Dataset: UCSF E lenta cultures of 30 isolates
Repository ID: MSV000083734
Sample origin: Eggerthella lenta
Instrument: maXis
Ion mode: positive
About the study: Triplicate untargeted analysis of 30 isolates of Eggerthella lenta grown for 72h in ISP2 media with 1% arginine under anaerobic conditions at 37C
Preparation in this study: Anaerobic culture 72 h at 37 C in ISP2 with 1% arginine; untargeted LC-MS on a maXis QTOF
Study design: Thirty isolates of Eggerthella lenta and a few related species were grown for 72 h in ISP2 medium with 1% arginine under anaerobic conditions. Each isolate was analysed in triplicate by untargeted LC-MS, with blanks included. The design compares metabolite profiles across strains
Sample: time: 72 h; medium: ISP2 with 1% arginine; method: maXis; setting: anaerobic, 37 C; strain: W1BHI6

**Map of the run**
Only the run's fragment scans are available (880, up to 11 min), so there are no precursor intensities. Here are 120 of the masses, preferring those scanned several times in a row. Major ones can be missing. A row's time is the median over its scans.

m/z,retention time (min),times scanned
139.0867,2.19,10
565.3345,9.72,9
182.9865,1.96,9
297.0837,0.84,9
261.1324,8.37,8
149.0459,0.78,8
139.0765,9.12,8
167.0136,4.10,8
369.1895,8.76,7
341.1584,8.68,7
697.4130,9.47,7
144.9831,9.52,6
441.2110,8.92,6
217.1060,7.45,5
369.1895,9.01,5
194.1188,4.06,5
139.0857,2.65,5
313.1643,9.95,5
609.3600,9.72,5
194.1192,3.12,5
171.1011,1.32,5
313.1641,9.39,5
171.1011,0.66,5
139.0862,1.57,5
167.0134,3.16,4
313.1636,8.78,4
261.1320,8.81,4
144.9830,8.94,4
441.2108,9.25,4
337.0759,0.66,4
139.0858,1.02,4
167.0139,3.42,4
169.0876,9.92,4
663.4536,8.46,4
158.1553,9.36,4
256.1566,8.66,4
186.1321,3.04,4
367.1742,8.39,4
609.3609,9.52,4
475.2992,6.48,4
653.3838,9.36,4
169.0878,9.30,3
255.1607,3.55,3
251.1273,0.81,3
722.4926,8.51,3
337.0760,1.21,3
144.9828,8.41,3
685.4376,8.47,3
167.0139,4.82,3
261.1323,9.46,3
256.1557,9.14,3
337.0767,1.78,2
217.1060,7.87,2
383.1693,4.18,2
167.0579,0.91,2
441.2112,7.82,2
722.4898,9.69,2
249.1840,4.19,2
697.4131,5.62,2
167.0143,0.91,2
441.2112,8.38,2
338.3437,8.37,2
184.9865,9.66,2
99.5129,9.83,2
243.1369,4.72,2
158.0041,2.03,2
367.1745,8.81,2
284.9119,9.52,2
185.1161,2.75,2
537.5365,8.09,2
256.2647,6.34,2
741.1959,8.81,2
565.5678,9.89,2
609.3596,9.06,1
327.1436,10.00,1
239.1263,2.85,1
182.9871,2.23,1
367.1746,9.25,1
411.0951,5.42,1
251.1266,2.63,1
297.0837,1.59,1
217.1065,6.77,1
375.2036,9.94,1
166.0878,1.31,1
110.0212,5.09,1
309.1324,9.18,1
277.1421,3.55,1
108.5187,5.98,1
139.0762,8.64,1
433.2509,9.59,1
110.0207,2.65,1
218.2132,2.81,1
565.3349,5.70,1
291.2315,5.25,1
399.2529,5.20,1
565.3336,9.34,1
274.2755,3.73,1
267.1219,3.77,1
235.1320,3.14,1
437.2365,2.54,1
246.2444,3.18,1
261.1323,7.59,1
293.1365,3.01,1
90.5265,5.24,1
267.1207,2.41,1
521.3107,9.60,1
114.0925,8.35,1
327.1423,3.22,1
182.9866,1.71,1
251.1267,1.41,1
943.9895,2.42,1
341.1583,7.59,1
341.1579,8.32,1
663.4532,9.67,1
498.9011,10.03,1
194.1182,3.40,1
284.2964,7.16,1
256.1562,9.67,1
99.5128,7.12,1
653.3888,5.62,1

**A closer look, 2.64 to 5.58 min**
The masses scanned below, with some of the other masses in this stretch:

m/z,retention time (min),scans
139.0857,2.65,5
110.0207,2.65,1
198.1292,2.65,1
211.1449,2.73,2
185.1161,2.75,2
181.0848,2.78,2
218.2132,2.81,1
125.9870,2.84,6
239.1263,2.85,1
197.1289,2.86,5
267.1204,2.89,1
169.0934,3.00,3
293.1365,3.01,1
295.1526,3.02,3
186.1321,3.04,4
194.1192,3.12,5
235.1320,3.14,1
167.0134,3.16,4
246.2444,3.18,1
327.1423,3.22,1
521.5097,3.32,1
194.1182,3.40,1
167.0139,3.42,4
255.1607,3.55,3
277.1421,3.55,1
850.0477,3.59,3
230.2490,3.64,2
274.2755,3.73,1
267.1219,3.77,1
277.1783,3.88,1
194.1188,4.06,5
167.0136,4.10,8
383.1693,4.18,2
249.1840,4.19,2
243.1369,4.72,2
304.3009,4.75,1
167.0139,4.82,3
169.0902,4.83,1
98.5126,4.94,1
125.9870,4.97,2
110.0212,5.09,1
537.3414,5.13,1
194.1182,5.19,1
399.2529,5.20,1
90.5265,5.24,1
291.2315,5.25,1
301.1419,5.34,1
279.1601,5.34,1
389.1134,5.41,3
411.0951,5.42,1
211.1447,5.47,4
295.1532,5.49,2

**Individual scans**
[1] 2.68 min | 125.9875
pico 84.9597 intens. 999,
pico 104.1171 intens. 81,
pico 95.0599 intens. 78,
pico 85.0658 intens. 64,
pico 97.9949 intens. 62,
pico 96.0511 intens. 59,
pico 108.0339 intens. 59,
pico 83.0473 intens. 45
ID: No formula scored well. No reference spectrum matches.

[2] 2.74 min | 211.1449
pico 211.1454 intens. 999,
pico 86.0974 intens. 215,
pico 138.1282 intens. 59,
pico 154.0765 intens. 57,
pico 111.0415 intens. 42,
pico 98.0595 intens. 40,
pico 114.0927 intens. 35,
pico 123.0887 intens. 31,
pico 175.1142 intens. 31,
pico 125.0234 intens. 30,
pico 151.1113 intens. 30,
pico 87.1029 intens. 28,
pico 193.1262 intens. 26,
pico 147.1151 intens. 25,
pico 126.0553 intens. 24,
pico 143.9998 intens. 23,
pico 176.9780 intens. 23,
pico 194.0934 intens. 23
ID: Tentatively Cyclo(proline-leucine), CC(C)CC1NC(=O)C2CCCN2C1=O or a related isomer (C11H18N2O2, [M+H]+).

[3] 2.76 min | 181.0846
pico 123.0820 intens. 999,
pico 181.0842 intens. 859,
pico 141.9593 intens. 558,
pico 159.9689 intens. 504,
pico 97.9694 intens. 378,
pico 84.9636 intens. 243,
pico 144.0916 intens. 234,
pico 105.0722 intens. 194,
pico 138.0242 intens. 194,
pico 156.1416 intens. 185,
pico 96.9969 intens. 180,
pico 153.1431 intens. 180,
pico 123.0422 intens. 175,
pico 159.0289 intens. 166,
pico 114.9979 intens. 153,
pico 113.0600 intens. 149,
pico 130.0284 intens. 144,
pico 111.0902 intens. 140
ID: Tentative composition C8H14NaO3+. The call may need more than this one scan. Much of the strong signal is not assigned to this ion.

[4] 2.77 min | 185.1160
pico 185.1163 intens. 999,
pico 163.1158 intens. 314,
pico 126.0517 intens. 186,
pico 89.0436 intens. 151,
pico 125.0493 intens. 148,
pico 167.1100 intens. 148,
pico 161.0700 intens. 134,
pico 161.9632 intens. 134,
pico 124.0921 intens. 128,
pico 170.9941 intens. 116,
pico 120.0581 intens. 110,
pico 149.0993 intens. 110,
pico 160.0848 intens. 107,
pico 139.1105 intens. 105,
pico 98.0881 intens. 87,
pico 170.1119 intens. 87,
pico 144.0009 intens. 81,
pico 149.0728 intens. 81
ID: Neutral losses: CH2O2 to 139.1105. No formula scored well. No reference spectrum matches.

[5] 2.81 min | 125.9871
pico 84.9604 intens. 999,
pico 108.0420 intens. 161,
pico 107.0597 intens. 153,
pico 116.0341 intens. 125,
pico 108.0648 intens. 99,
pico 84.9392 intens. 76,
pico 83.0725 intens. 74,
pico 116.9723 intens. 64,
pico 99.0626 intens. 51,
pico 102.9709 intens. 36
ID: Likely inorganic or metal-containing ion. Estimated probability 0.80.

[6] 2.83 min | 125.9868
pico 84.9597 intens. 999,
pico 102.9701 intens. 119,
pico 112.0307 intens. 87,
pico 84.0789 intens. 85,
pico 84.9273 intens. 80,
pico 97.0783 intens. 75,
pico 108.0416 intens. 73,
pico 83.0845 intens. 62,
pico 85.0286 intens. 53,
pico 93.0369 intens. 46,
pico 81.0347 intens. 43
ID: Probably not a sample metabolite as such: calcium adduct ion, CaC3H4NO2+. Estimated probability 0.65.

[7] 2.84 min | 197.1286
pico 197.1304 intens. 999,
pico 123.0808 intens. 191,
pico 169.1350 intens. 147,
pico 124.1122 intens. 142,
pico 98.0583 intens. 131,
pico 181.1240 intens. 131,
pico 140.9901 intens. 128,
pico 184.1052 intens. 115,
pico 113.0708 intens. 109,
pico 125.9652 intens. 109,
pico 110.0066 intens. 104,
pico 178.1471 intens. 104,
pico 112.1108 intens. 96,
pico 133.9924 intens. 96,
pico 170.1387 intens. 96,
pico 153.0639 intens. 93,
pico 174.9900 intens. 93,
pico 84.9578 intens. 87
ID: Small ions: 124.1122 C8H14N+, 113.0708 C5H9N2O+. No formula scored well. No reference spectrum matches.

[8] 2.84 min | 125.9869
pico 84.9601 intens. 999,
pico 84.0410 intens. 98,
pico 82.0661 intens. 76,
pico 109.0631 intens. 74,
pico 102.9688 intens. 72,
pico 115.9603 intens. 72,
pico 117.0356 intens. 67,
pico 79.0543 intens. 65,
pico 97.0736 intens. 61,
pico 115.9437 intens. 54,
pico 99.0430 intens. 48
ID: Likely inorganic or metal-containing ion. Estimated probability 0.80.

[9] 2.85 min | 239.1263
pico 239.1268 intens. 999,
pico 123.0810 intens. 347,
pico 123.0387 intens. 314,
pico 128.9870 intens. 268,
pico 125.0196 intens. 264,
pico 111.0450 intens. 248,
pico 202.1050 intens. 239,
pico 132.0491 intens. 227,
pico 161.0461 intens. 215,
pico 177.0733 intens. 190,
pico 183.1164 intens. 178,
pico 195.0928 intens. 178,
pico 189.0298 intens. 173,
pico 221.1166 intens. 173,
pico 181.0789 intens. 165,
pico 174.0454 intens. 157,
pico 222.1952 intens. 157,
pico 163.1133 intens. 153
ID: Neutral losses: H2O to 221.1166. Small ions: 123.0810 C8H11O+. No formula scored well. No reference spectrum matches.

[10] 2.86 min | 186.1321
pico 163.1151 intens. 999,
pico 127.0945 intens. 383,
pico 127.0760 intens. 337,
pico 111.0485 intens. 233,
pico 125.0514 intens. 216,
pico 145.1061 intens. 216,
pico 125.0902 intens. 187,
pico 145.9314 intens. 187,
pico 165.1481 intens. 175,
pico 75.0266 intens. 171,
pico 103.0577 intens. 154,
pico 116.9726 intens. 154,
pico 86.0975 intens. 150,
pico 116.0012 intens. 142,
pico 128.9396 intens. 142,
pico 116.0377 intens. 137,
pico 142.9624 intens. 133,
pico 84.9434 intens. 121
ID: Small ions: 86.0975 C5H12N+. Possible markers: 86.0975 (leucine or isoleucine immonium). No formula scored well. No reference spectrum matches.

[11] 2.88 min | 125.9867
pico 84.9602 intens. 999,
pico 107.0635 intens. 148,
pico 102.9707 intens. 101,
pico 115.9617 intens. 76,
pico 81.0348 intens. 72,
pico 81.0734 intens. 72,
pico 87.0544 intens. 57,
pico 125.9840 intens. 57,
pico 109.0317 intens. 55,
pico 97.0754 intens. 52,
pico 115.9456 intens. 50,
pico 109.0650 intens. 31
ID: Probably not a sample metabolite as such: calcium adduct ion, CaC3H4NO2+. Estimated probability 0.65.

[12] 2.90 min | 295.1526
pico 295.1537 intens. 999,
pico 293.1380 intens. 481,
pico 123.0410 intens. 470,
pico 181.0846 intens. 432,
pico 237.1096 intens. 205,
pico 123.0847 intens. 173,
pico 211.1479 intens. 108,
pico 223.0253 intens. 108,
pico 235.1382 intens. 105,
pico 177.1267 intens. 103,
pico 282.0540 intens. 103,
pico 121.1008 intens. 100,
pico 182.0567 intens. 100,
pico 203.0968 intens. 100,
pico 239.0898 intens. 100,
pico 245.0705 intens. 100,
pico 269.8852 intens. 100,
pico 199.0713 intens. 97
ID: Neutral losses: C4H8 to 239.0898. Small ions: 121.1008 C9H13+. No formula scored well. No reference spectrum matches.

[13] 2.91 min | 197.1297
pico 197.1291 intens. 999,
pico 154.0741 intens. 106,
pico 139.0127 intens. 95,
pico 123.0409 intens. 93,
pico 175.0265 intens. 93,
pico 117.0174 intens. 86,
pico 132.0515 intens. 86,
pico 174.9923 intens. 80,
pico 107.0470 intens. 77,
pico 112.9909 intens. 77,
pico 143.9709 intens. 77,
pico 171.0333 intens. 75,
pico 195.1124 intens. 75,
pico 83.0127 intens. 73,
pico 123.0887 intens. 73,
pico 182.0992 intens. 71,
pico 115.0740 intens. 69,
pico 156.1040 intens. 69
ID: Tentative composition C10H17N2O2+. A better scan would help confirm this.

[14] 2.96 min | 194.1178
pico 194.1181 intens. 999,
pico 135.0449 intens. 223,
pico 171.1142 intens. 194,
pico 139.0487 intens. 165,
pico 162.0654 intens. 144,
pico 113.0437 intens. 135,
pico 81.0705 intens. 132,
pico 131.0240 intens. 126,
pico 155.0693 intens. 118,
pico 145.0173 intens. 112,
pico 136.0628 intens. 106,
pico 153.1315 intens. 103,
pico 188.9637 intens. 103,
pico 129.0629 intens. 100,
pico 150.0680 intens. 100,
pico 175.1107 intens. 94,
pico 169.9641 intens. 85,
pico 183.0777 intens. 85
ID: Tentative composition C11H16NO2+.

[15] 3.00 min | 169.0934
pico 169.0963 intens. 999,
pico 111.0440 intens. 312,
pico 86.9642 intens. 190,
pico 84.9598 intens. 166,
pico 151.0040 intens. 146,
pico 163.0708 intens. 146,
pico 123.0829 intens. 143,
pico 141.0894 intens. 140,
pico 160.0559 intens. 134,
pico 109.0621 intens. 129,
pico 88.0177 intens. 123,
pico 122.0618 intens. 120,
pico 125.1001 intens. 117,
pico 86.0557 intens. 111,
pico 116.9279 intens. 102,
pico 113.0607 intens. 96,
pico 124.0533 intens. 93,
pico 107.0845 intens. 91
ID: No formula scored well. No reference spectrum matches.

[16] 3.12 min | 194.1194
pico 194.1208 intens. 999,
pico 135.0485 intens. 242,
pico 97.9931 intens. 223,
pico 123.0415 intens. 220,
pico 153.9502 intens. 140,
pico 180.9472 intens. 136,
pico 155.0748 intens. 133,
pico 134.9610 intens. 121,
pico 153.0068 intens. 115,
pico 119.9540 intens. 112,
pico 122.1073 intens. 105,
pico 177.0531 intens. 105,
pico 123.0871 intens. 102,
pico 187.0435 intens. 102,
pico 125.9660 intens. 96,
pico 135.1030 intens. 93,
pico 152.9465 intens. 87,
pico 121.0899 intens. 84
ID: No formula scored well. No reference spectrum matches.

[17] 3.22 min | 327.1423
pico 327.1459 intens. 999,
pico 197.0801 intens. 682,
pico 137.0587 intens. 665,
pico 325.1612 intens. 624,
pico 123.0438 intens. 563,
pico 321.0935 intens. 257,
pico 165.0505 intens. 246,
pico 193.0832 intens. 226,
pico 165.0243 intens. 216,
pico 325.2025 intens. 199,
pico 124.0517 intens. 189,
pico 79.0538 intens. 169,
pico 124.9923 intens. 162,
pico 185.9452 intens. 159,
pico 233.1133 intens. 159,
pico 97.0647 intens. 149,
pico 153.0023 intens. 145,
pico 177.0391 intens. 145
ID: Small ions: 79.0538 C6H7+. No formula scored well. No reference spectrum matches.

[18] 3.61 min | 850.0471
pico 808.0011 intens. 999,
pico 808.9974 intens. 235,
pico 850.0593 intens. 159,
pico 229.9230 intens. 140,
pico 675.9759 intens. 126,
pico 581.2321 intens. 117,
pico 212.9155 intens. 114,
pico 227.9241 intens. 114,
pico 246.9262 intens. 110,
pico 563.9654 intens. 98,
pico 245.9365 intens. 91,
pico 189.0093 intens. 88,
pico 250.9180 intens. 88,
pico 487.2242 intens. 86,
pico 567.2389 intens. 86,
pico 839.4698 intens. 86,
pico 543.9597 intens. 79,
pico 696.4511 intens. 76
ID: Neutral losses: C3H6 to 808.0011. No formula scored well. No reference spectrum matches.

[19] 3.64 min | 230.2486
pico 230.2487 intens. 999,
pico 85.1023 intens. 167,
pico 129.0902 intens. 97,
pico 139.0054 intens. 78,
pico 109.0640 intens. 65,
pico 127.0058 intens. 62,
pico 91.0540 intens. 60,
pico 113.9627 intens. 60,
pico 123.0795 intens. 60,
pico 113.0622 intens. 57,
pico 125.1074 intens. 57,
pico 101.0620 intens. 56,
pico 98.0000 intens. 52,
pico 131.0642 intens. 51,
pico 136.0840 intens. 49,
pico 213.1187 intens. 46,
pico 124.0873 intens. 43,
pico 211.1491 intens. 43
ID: Tentative composition C14H32NO+.

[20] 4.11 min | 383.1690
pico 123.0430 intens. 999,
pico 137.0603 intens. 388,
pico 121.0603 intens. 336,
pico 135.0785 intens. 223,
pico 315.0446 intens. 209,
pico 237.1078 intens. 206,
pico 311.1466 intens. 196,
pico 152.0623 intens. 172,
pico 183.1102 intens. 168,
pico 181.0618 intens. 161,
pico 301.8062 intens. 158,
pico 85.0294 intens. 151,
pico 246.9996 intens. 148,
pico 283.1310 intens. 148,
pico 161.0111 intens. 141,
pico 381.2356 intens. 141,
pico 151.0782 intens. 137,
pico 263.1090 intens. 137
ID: Small ions: 85.0294 C4H5O2+. No formula scored well. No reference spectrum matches.

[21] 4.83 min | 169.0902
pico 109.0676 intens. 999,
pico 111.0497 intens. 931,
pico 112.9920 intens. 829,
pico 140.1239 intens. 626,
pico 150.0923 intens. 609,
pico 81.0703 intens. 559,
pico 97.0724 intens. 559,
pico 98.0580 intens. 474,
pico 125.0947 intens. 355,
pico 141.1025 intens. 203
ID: No formula scored well. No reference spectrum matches.

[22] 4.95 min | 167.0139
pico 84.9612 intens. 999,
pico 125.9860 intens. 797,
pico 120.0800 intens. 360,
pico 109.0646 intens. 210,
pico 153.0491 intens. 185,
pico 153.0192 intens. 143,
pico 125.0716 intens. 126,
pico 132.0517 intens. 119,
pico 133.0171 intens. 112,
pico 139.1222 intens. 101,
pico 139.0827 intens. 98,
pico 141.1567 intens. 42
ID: Likely inorganic or metal-containing ion. A better scan would help confirm this. Estimated probability 0.73.

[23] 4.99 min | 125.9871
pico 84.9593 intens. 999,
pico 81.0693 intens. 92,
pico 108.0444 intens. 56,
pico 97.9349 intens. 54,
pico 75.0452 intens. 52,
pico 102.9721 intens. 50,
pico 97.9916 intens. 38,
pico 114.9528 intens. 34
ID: Probably not a sample metabolite as such: calcium adduct ion, CaC3H4NO2+. Estimated probability 0.65.

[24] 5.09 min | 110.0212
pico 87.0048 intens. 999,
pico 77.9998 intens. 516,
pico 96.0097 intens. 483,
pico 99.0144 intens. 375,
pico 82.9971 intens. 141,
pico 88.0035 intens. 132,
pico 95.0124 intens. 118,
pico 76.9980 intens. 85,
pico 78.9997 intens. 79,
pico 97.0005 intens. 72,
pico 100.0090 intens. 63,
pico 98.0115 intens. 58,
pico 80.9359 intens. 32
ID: Likely inorganic or metal-containing ion. Estimated probability 0.81.

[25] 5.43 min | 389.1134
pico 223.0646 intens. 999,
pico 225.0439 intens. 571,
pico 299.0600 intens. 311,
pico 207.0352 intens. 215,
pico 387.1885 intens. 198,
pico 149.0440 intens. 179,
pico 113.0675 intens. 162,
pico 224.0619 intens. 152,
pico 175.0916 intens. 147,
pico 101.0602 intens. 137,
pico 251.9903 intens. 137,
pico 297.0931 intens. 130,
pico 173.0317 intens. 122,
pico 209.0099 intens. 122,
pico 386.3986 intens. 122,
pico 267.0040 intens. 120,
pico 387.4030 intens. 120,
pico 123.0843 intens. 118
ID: Likely siloxane background ion. Estimated probability 0.83.

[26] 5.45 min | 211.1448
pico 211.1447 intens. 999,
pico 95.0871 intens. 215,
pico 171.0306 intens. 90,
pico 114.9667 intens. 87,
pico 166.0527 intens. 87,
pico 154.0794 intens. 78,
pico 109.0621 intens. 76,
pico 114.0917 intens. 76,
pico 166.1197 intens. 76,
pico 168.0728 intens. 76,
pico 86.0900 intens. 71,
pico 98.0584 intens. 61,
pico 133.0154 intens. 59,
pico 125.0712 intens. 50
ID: Composition C11H19N2O2+; not identified further. A better scan would help confirm this.

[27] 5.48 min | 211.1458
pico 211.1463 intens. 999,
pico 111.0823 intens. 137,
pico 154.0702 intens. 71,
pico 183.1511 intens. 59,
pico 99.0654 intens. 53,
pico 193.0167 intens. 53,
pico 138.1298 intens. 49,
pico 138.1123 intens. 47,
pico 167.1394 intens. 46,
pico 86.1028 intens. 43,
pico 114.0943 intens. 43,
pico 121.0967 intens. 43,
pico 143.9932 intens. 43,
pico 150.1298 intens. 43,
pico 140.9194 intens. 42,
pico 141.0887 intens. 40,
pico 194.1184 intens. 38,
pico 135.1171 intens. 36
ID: Neutral losses: NH3 to 194.1184, CO to 183.1511. Small ions: 135.1171 C10H15+, 121.0967 C4H13N2O2+. No formula scored well. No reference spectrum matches.

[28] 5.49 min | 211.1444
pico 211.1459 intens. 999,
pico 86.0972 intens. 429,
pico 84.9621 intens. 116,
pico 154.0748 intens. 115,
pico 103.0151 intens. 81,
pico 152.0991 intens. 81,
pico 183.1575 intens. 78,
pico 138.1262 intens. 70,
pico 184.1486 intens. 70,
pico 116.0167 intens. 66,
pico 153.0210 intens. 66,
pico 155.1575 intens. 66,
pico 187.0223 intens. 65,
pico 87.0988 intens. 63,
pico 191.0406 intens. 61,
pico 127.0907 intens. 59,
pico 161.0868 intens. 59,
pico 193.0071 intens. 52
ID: Ion C11H19N2O2+, likely [M+H]+ of C11H18N2O2; structure open.

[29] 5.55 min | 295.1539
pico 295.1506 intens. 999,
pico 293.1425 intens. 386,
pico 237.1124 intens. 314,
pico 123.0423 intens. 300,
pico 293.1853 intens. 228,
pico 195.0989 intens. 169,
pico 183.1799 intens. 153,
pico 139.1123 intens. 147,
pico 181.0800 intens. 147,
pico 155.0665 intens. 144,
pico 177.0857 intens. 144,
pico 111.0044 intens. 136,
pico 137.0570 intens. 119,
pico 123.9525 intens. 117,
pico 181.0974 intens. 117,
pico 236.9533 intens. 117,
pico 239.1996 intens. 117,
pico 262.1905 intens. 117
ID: Small ions: 139.1123 C9H15O+. No formula scored well. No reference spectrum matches.

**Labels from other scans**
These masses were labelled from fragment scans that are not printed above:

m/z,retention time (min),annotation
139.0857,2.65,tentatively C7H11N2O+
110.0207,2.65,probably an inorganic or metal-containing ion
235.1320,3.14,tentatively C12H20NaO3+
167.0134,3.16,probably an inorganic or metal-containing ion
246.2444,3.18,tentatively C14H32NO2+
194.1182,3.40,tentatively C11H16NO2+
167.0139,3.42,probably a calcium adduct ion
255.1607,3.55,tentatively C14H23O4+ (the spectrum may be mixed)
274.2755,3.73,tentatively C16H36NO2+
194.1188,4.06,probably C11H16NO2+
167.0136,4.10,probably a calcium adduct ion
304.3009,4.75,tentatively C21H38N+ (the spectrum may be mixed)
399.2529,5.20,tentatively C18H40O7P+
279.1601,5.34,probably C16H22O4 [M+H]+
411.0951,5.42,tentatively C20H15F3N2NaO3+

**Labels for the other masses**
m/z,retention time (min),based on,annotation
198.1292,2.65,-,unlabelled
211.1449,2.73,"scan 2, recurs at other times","tentatively Cyclo(proline-leucine) or an isomer, C11H18N2O2 [M+H]+ (perhaps background, or a peak's tail)"
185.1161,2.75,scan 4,unlabelled
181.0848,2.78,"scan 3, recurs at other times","tentatively C8H14NaO3+ (the spectrum may be mixed) (perhaps background, or a peak's tail)"
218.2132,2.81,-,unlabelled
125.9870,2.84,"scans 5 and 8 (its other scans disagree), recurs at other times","probably an inorganic or metal-containing ion (perhaps background, or a peak's tail)"
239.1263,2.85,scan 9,unlabelled
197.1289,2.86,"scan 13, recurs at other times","tentatively C10H17N2O2+ (perhaps background, or a peak's tail)"
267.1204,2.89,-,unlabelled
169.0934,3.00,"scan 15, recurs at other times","unlabelled (perhaps background, or a peak's tail)"
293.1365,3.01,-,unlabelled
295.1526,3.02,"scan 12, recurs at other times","unlabelled (perhaps background, or a peak's tail)"
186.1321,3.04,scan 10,unlabelled
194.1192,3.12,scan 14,tentatively C11H16NO2+
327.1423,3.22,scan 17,unlabelled
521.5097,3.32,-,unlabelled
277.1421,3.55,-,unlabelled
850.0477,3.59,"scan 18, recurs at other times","unlabelled (perhaps background, or a peak's tail)"
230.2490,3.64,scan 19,tentatively C14H32NO+
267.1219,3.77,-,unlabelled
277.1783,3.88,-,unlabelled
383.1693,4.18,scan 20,unlabelled
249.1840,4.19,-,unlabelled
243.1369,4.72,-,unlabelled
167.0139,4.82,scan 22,probably an inorganic or metal-containing ion
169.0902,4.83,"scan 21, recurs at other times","unlabelled (perhaps background, or a peak's tail)"
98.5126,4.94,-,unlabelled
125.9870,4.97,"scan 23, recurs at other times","probably a calcium adduct ion (perhaps background, or a peak's tail)"
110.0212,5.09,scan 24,probably an inorganic or metal-containing ion
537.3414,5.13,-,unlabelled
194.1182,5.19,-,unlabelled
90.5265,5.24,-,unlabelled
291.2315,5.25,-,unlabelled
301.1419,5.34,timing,probably [M+Na]+ of the molecule that gives 279.1601 (C16H22O4)
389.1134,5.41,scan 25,probably a siloxane background ion
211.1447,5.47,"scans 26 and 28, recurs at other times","probably C11H18N2O2 [M+H]+ (perhaps background, or a peak's tail)"
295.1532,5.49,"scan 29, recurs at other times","unlabelled (perhaps background, or a peak's tail)"

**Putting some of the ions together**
- At 5.34 min, 2 masses probably come from one molecule, C16H22O4: 279.1601 [M+H]+ and 301.1419 [M+Na]+.